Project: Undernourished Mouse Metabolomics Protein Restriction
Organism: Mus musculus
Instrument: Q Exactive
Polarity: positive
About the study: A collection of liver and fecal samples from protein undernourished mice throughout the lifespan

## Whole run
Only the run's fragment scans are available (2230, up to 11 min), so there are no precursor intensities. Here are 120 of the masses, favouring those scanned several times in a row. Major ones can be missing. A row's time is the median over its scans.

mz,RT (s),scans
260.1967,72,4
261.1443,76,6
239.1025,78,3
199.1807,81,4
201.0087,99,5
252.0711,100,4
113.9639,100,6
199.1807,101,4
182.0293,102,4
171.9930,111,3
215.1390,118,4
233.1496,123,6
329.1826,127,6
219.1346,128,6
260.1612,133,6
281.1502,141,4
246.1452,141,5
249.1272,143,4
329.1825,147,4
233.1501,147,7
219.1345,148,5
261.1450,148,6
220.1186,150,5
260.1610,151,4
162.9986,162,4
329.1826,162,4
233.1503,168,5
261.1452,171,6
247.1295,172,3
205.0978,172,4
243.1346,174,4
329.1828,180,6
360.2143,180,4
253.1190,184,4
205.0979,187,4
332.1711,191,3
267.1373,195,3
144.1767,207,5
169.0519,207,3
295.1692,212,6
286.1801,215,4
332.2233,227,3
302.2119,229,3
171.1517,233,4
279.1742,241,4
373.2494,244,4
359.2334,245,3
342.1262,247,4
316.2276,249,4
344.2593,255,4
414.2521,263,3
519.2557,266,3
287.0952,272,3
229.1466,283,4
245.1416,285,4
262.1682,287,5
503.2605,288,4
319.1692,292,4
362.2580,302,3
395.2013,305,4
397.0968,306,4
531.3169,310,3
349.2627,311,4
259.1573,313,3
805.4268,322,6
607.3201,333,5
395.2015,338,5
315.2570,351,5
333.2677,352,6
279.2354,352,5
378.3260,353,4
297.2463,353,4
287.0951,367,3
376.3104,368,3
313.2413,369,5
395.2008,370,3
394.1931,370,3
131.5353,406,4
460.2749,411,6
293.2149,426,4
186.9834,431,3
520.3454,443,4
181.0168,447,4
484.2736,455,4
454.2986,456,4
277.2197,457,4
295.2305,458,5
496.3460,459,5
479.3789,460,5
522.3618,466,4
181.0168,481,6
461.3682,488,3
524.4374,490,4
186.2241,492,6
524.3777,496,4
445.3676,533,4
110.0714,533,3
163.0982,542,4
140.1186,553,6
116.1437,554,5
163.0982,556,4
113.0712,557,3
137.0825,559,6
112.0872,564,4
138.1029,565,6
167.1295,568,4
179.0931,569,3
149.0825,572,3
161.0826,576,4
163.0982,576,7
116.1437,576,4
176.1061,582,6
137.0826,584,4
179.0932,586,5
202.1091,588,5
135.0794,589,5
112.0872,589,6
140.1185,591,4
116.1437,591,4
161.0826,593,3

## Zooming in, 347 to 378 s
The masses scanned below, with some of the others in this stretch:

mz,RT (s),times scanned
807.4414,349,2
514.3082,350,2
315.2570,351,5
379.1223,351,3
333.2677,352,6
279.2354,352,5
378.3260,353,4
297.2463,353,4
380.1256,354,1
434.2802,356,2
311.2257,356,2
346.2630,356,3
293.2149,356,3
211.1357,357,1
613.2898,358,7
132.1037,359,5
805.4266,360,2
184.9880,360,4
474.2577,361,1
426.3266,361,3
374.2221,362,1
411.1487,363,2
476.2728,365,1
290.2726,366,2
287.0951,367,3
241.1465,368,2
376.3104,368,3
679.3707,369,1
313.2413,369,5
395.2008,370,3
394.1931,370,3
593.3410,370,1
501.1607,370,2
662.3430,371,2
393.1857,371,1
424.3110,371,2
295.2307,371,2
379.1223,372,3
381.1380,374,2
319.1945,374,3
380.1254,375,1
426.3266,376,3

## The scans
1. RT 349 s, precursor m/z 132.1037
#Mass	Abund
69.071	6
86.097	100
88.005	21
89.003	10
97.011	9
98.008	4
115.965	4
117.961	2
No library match. Formula: undetermined. Precursor loses CH2O2 to 86.097. By mass alone: 86.097 C5H12N+, 69.071 C5H9+.

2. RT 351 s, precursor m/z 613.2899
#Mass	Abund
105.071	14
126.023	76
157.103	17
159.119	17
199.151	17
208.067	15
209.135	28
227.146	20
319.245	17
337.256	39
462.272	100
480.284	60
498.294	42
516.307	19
[M+NH4]+ of C26H45NO10S2; a weak lead is 3-Sulfocholyltaurine, CC(CCC(=O)NCCS(=O)(=O)O)C1CCC2C3C(O)CC4CC(OS(=O)(=O)O)CCC4(C)C3CC(O)C12C or something close to it. (p = 0.52).
Peak assignments:
- 105.071 C8H9+
- 126.023 C2H8NO3S+
- 157.103 C9H17S+
- 199.151 C12H23S+
- 209.135 C13H21S+
- 227.146 C13H23OS+
- 498.294 C23H48NO6S2+ (loss of C3HNO4)
Structure candidates for C26H45NO10S2 [M+NH4]+, most likely first:
- 3-Sulfocholyltaurine, CC(CCC(=O)NCCS(=O)(=O)O)C1CCC2C3C(O)CC4CC(OS(=O)(=O)O)CCC4(C)C3CC(O)C12C (0.26)
- CC(CCC(=O)NCCS(=O)(=O)O)C1CCC2C3C(OS(=O)(=O)O)CC4CC(O)CCC4(C)C3CC(O)C12C (0.16)
- other (0.58)

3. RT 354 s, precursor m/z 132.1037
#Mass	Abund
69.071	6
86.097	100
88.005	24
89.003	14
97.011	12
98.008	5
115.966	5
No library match. Formula: undetermined. Precursor loses CH2O2 to 86.097. By mass alone: 86.097 C5H12N+, 69.071 C5H9+.

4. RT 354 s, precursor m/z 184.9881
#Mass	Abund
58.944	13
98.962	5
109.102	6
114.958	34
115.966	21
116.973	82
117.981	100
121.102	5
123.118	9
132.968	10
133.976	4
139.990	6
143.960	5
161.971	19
Reads as inorganic or metal-containing ion. (p = 0.80)

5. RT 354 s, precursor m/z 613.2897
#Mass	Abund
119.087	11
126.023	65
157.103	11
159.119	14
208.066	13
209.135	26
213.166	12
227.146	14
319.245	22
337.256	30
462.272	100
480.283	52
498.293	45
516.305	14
[M+NH4]+ of C26H45NO10S2; a weak lead is 3-Sulfocholyltaurine, CC(CCC(=O)NCCS(=O)(=O)O)C1CCC2C3C(O)CC4CC(OS(=O)(=O)O)CCC4(C)C3CC(O)C12C or something close to it. (p = 0.52).
Peak assignments:
- 119.087 C9H11+
- 126.023 C2H8NO3S+
- 157.103 C9H17S+
- 159.119 C9H19S+
- 209.135 C13H21S+
- 213.166 C13H25S+
- 227.146 C13H23OS+
- 498.293 C23H48NO6S2+ (loss of C3HNO4)
Structure candidates for C26H45NO10S2 [M+NH4]+, most likely first:
- 3-Sulfocholyltaurine, CC(CCC(=O)NCCS(=O)(=O)O)C1CCC2C3C(O)CC4CC(OS(=O)(=O)O)CCC4(C)C3CC(O)C12C (0.26)
- CC(CCC(=O)NCCS(=O)(=O)O)C1CCC2C3C(OS(=O)(=O)O)CC4CC(O)CCC4(C)C3CC(O)C12C (0.16)
- other (0.58)

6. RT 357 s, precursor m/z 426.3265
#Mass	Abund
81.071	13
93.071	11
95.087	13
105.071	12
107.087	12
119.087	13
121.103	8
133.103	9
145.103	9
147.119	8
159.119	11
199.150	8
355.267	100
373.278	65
Tentatively cholic acid, CC(CCC(=O)O)C1CCC2C3C(O)CC4CC(O)CCC4(C)C3CC(O)C12C (C24H40O5, [M+NH4]+). This scan alone may not settle the call. (p = 0.51).
Peak assignments:
- 81.071 C6H9+
- 93.071 C7H9+
- 95.087 C7H11+
- 105.071 C8H9+
- 107.087 C8H11+
- 119.087 C9H11+
- 121.103 C9H13+
- 133.103 C10H13+
- 145.103 C11H13+
- 199.150 C15H19+
- 355.267 C24H35O2+
- 373.278 C24H37O3+ (loss of 2 H2O + NH3)
Structure candidates for C24H40O5 [M+NH4]+, most likely first:
- cholic acid, CC(CCC(=O)O)C1CCC2C3C(O)CC4CC(O)CCC4(C)C3CC(O)C12C (0.51)
- Muricholic acid, CC(CCC(=O)O)C1CCC2C3C(O)C(O)C4CC(O)CCC4(C)C3CCC12C (0.06)
- other (0.43)

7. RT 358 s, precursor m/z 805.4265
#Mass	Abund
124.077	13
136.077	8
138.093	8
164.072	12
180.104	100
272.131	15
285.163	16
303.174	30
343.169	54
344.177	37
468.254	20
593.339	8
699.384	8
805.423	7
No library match. Formula: undetermined. By mass alone: 138.093 C8H12NO+, 124.077 C7H10NO+.

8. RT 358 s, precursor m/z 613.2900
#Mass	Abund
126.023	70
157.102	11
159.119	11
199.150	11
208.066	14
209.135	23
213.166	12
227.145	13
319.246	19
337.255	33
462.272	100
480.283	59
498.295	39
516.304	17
[M+NH4]+ of C26H45NO10S2; a weak lead is 3-Sulfocholyltaurine, CC(CCC(=O)NCCS(=O)(=O)O)C1CCC2C3C(O)CC4CC(OS(=O)(=O)O)CCC4(C)C3CC(O)C12C or something close to it. (p = 0.52). Class: Steroids and steroid derivatives.
Peak assignments:
- 126.023 C2H8NO3S+
- 157.102 C12H13+
- 159.119 C9H19S+
- 208.066 C7H14NO4S+
- 209.135 C13H21S+
- 498.295 C23H48NO6S2+ (loss of C3HNO4)
Structure candidates for C26H45NO10S2 [M+NH4]+, most likely first:
- 3-Sulfocholyltaurine, CC(CCC(=O)NCCS(=O)(=O)O)C1CCC2C3C(O)CC4CC(OS(=O)(=O)O)CCC4(C)C3CC(O)C12C (0.26)
- CC(CCC(=O)NCCS(=O)(=O)O)C1CCC2C3C(OS(=O)(=O)O)CC4CC(O)CCC4(C)C3CC(O)C12C (0.16)
- other (0.58)

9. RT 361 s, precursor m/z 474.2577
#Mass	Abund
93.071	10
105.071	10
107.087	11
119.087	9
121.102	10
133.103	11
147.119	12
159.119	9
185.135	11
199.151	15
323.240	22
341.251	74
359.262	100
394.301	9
Best ion formula, uncertain: C23H40NO7S+. (p = 0.69).
Peak assignments:
- 93.071 C7H9+
- 105.071 C8H9+
- 107.087 C8H11+
- 119.087 C9H11+
- 121.102 C9H13+
- 133.103 C10H13+
- 159.119 C9H19S+
- 185.135 C11H21S+
- 199.151 C12H23S+
- 341.251 C20H37O2S+ (loss of C3H3NO5)
- 359.262 C20H39O3S+ (loss of C3HNO4)
Structure candidates for C23H36O7S [M+NH4]+, most likely first:
- CC(CC(=O)O)C1CCC2C3C(O)C=C4CC(OS(=O)(=O)O)CCC4(C)C3CCC12C (0.09)
- CC(CC(=O)O)C1CCC2C3C(OS(=O)(=O)O)CC4CC(=O)CCC4(C)C3CCC12C (in silico) (0.05)
- CC(CC(=O)O)C1CCC2C3CCC4CC(=O)CCC4(C)C3CC(OS(=O)(=O)O)C12C (in silico) (0.04)
- other (0.82)

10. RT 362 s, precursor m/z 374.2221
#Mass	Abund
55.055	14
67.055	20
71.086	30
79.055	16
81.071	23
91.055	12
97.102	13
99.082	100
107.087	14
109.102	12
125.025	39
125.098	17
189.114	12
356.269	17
Best ion formula, uncertain: C18H32NO7+. This scan alone may not settle the call. (p = 0.71).
Peak assignments:
- 55.055 C4H7+
- 67.055 C5H7+
- 71.086 C5H11+
- 79.055 C6H7+
- 81.071 C6H9+
- 91.055 C7H7+
- 97.102 C7H13+
- 99.082 C6H11O+
- 107.087 C8H11+
- 109.102 C8H13+
- 125.098 C8H13O+
- 189.114 C9H17O4+ (loss of C9H15NO3)

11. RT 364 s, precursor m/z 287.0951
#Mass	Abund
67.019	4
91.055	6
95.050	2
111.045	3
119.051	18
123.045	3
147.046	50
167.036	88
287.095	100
Best ion formula, uncertain: C16H15O5+. Possibly formed in the source.

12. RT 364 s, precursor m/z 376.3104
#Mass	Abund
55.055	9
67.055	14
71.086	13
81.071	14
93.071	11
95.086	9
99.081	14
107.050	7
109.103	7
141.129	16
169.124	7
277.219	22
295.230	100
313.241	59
Ion C20H42NO5+, likely [M+NH4]+ of C20H38O5; structure open. Some main peaks are unassigned, so the spectrum may be mixed.

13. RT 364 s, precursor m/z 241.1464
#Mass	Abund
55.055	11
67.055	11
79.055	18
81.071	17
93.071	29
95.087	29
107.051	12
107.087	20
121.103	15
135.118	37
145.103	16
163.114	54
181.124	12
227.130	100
Ion C13H21O4+, likely [M+H]+ of C13H20O4; structure open. This scan alone may not settle the call. (p = 0.82).
Peak assignments:
- 55.055 C4H7+ (loss of C9H14O4)
- 67.055 C5H7+ (loss of C8H14O4)
- 79.055 C6H7+ (loss of C7H14O4)
- 81.071 C6H9+ (loss of C7H12O4)
- 93.071 C7H9+ (loss of C6H12O4)
- 95.087 C7H11+ (loss of C6H10O4)
- 107.051 C7H7O+ (loss of C6H14O3)
- 107.087 C8H11+ (loss of C5H10O4)
- 135.118 C10H15+ (loss of C3H6O4)
- 145.103 C11H13+

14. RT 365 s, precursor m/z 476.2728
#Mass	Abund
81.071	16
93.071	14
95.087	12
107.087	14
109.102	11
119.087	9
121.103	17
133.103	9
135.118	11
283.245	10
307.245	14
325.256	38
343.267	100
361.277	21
Ion C23H42NO7S+, likely [M+NH4]+ of C23H38O7S; structure open. (p = 0.95).
Peak assignments:
- 81.071 C6H9+
- 93.071 C7H9+
- 95.087 C7H11+
- 107.087 C8H11+
- 109.102 C8H13+
- 119.087 C9H11+
- 121.103 C9H13+
- 133.103 C10H13+
- 135.118 C10H15+
- 283.245 C18H35S+ (loss of C5H7NO7)
- 325.256 C20H37OS+ (loss of C3H5NO6)
- 343.267 C20H39O2S+ (loss of C3H3NO5)
- 361.277 C20H41O3S+ (loss of C3HNO4)
Structure candidates for C23H38O7S [M+NH4]+, most likely first:
- CC(CC(=O)O)C1CCC2C3C(O)CC4CC(OS(=O)(=O)O)CCC4(C)C3CCC12C (in silico) (0.07)
- CC(CC(=O)O)C1CCC2C3C(OS(=O)(=O)O)CC4CC(O)CCC4(C)C3CCC12C (in silico) (0.06)
- Deoxycholic acid 3-sulfate, CC(CCC(=O)O)C1CCC2C3CCC4CC(OS(=O)(=O)O)CCC4(C)C3CC(O)C12 (0.03)
- other (0.84)

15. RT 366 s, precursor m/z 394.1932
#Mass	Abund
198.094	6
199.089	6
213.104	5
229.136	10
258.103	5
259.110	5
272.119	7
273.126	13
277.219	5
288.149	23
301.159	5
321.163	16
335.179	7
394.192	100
Reads as metal adduct ion. (p = 0.58)

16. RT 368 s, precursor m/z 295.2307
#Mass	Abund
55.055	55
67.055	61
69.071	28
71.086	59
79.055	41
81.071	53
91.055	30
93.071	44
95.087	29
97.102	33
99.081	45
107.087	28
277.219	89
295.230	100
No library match. Formula: undetermined. Precursor loses H2O to 277.219. By mass alone: 107.087 C8H11+, 97.102 C7H13+, 95.087 C7H11+, 93.071 C7H9+, 81.071 C6H9+, 79.055 C6H7+, 71.086 C5H11+, 69.071 C5H9+, 67.055 C5H7+, 55.055 C4H7+.

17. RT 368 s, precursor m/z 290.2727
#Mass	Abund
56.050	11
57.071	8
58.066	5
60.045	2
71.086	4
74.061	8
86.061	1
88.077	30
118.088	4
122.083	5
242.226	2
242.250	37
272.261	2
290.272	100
Ion C16H36NO3+, likely [M+H]+ of C16H35NO3; structure open. This scan alone may not settle the call. (p = 0.80).
Peak assignments:
- 56.050 C3H6N+
- 57.071 C4H9+
- 58.066 C3H8N+
- 60.045 C2H6NO+
- 71.086 C5H11+
- 74.061 C3H8NO+
- 88.077 C4H10NO+
- 118.088 C5H12NO2+ (loss of C11H24O)
- 122.083 C4H12NO3+ (loss of C12H24)
- 272.261 C16H34NO2+ (loss of H2O)
- 290.272 C16H36NO3+ (precursor)
Structure candidates for C16H35NO3 [M+H]+, most likely first:
- N,N-bis(2-hydroxyethyl)dodecan-1-amine oxide, CCCCCCCCCCCC[N+]([O-])(CCO)CCO (0.40)
- other (0.60)

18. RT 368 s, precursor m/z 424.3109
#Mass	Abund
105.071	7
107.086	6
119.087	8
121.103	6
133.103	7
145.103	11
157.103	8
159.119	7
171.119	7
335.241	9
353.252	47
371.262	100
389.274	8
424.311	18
Tentatively 3-Dehydrocholic acid, CC(CCC(=O)O)C1CCC2C3C(O)CC4CC(=O)CCC4(C)C3CC(O)C12C (C24H38O5, [M+NH4]+). (p = 0.51). Class: Steroids and steroid derivatives. This scan alone may not settle the call.
Peak assignments:
- 105.071 C8H9+
- 107.086 C8H11+
- 119.087 C9H11+
- 121.103 C9H13+
- 133.103 C10H13+
- 145.103 C11H13+
- 371.262 C24H35O3+ (loss of 2 H2O + NH3)
Structure candidates for C24H38O5 [M+NH4]+, most likely first:
- 3-Dehydrocholic acid, CC(CCC(=O)O)C1CCC2C3C(O)CC4CC(=O)CCC4(C)C3CC(O)C12C (0.51)
- 6beta,12alpha-Dihydroxy-3-oxo-5beta-cholan-24-oic Acid, CC(CCC(=O)O)C1CCC2C3CC(O)C4CC(=O)CCC4(C)C3CC(O)C12C (0.05)
- CC(CCC(=O)O)C1CCC2C3CCC4CC(O)CC(=O)C4(C)C3CC(O)C12C (0.05)
- other (0.39)

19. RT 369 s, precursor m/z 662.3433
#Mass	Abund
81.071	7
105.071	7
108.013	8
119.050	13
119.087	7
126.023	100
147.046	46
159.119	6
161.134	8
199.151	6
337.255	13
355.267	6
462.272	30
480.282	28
Ion C35H52NO9S+, likely [M+H]+ of C35H51NO9S; structure open. (p = 0.87). Class: Steroids and steroid derivatives.
Peak assignments:
- 81.071 C6H9+
- 105.071 C8H9+
- 108.013 C2H6NO2S+
- 119.050 C8H7O+
- 119.087 C9H11+
- 126.023 C2H8NO3S+
- 159.119 C9H19S+
- 161.134 C12H17+
- 199.151 C12H23S+
- 462.272 C22H40NO9+
- 480.282 C26H42NO5S+ (loss of C9H10O4)

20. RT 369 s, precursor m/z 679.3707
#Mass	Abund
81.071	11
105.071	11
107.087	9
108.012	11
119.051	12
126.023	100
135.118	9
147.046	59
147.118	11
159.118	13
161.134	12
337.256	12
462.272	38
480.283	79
Elutes with scan 19, and together they fit one molecule, C35H51NO9S, as [M+H]+ there and [M+NH4]+ here. So this ion is probably C35H55N2O9S+.
Peak assignments:
- 81.071 C6H9+
- 105.071 C8H9+
- 107.087 C8H11+
- 108.012 C2H6NO2S+
- 119.051 C8H7O+
- 126.023 C2H8NO3S+
- 135.118 C10H15+
- 147.118 C11H15+
- 159.118 C12H15+
- 161.134 C12H17+
- 462.272 C22H40NO9+
Structure candidates for C35H51NO9S [M+NH4]+, most likely first:
- CC(CCC(=O)NCCS(=O)(=O)O)C1CCC2C3C(O)C(O)C4CC(OC(=O)C=Cc5ccc(O)cc5)CCC4(C)C3CCC12C (in silico) (0.11)
- other (0.89)

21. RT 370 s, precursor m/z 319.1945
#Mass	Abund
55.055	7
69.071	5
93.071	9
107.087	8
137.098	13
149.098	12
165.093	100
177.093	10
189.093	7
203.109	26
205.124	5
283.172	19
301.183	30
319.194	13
Composition C19H27O4+; not identified further. This scan alone may not settle the call. Some main peaks are unassigned, so the spectrum may be mixed.

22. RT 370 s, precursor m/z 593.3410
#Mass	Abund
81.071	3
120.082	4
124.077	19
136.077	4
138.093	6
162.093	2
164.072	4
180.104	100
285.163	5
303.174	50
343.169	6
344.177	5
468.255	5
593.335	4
Composition C33H45N4O6+; not identified further. Some main peaks are unassigned, so the spectrum may be mixed.

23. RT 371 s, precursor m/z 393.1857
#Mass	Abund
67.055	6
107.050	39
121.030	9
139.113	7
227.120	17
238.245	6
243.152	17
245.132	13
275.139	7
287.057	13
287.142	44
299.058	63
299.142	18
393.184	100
Best ion formula, uncertain: C23H25N2O4+. This scan alone may not settle the call. (p = 0.72).
Peak assignments:
- 67.055 C5H7+
- 107.050 C7H7O+
- 139.113 C9H15O+
- 227.120 C14H15N2O+ (loss of C9H10O3)
- 243.152 C15H19N2O+ (loss of C8H6O3)
- 245.132 C19H17+ (loss of C4H8N2O4)
- 275.139 C15H19N2O3+ (loss of C8H6O)
- 299.142 C22H19O+ (loss of CH6N2O3)
- 393.184 C23H25N2O4+ (precursor)

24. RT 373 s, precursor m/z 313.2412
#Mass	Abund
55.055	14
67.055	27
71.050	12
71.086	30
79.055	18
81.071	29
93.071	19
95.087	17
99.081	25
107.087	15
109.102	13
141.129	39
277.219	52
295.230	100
Composition C18H33O4+; not identified further. This scan alone may not settle the call. (p = 0.91).
Peak assignments:
- 55.055 C4H7+
- 67.055 C5H7+
- 71.050 C4H7O+
- 71.086 C5H11+
- 79.055 C6H7+
- 81.071 C6H9+
- 93.071 C7H9+
- 95.087 C7H11+
- 99.081 C6H11O+
- 107.087 C8H11+
- 109.102 C8H13+
- 141.129 C9H17O+ (loss of C9H16O3)
- 277.219 C18H29O2+ (loss of 2 H2O)
- 295.230 C18H31O3+ (loss of H2O)
Structure candidates for C18H32O4 [M+H]+, most likely first:
- CCCCCC(=O)CCCC(=O)CCCCCCCC(=O)O (in silico) (0.06)
- other (0.94)

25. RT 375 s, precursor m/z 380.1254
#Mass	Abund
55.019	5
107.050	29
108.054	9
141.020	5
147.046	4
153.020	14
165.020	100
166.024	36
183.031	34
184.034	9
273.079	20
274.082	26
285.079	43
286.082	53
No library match. Candidate ion formulas, none certain: C20H18N3O5+ 0.36. By mass alone: 55.019 C3H3O+.

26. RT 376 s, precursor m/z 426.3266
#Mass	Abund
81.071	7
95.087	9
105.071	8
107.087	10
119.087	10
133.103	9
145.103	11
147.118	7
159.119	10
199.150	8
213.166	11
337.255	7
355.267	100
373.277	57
[M+NH4]+ of C24H40O5: cholic acid, CC(CCC(=O)O)C1CCC2C3C(O)CC4CC(O)CCC4(C)C3CC(O)C12C, or an isomer much like it. (p = 0.97).
Peak assignments:
- 81.071 C6H9+
- 95.087 C7H11+
- 105.071 C8H9+
- 107.087 C8H11+
- 119.087 C9H11+
- 133.103 C10H13+
- 147.118 C11H15+
- 337.255 C24H33O+
- 355.267 C24H35O2+
- 373.277 C24H37O3+ (loss of 2 H2O + NH3)
Structure candidates for C24H40O5 [M+NH4]+, most likely first:
- cholic acid, CC(CCC(=O)O)C1CCC2C3C(O)CC4CC(O)CCC4(C)C3CC(O)C12C (0.44)
- Muricholic acid, CC(CCC(=O)O)C1CCC2C3C(O)C(O)C4CC(O)CCC4(C)C3CCC12C (0.10)
- CC(CCC(=O)O)C1C(O)CC2C3C(O)CC4CCCCC4(C)C3CC(O)C21C (0.07)
- CC(CCC(=O)O)C1CC(O)C2C3CCC4CC(O)CCC4(C)C3C(O)CC12C (0.05)
- 1,3,12-Trihydroxycholan-24-oic acid, CC(CCC(=O)O)C1CCC2C3CCC4CC(O)CC(O)C4(C)C3CC(O)C12C (0.04)
- other (0.30)

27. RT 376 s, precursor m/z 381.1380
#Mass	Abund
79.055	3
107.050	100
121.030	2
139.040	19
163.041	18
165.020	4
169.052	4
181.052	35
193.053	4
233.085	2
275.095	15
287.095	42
Ion C22H21O6+, likely [M+H]+ of C22H20O6; structure open. This scan alone may not settle the call. (p = 0.87).
Peak assignments:
- 107.050 C7H7O+
- 139.040 C7H7O3+
Structure candidates for C22H20O6 [M+H]+, most likely first:
- O=C(CCc1ccc(O)cc1)c1c(O)cc(O)c(Cc2ccccc2O)c1O (in silico) (0.14)
- CC(=O)c1c(O)c(Cc2ccccc2O)c(O)c(Cc2ccccc2O)c1O (0.03)
- other (0.83)

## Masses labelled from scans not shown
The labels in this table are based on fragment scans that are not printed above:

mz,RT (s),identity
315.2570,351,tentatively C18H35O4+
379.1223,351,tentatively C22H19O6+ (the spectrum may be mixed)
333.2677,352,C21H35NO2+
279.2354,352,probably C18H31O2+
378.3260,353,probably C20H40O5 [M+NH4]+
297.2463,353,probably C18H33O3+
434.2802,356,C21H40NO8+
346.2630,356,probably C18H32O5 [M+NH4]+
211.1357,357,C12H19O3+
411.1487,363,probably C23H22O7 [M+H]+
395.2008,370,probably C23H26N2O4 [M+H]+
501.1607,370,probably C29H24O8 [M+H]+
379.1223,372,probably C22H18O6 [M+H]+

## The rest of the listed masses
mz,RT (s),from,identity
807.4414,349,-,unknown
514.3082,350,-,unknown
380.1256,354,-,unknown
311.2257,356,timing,probably [M+H-H2O]+ of the molecule that gives 346.2630 (C18H32O5)
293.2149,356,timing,probably [M+H-2H2O]+ of the molecule that gives 346.2630 (C18H32O5)
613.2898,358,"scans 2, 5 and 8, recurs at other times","tentatively 3-Sulfocholyltaurine or an isomer, C26H45NO10S2 [M+NH4]+ (perhaps background, or a peak's tail)"
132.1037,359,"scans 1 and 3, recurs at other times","unknown (perhaps background, or a peak's tail)"
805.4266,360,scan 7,unknown
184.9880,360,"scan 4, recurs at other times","probably an inorganic or metal-containing ion (perhaps background, or a peak's tail)"
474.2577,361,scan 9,tentatively C23H40NO7S+
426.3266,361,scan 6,"tentatively cholic acid, C24H40O5 [M+NH4]+"
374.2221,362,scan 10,tentatively C18H32NO7+
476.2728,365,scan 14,probably C23H38O7S [M+NH4]+
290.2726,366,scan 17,probably C16H35NO3 [M+H]+
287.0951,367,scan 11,tentatively C16H15O5+
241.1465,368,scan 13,probably C13H20O4 [M+H]+
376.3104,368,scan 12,probably C20H38O5 [M+NH4]+ (the spectrum may be mixed)
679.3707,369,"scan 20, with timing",probably [M+NH4]+ of the molecule that gives 662.3430 (C35H51NO9S)
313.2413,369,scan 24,probably C18H33O4+
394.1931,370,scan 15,probably a metal adduct ion
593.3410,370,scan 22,probably C33H45N4O6+ (the spectrum may be mixed)
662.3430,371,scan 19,probably C35H51NO9S [M+H]+
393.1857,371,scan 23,tentatively C23H25N2O4+
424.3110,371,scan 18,"tentatively 3-Dehydrocholic acid, C24H38O5 [M+NH4]+"
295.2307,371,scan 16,unknown
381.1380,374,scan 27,probably C22H20O6 [M+H]+
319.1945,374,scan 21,probably C19H27O4+ (the spectrum may be mixed)
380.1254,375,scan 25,unknown
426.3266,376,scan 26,"cholic acid or an isomer, C24H40O5 [M+NH4]+"

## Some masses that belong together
- At 356 s, 3 masses probably come from one molecule, C18H32O5: 346.2630 [M+NH4]+, 311.2257 [M+H-H2O]+ and 293.2149 [M+H-2H2O]+.
- At 371 s, 2 masses probably come from one molecule, C35H51NO9S: 662.3430 [M+H]+ and 679.3707 [M+NH4]+.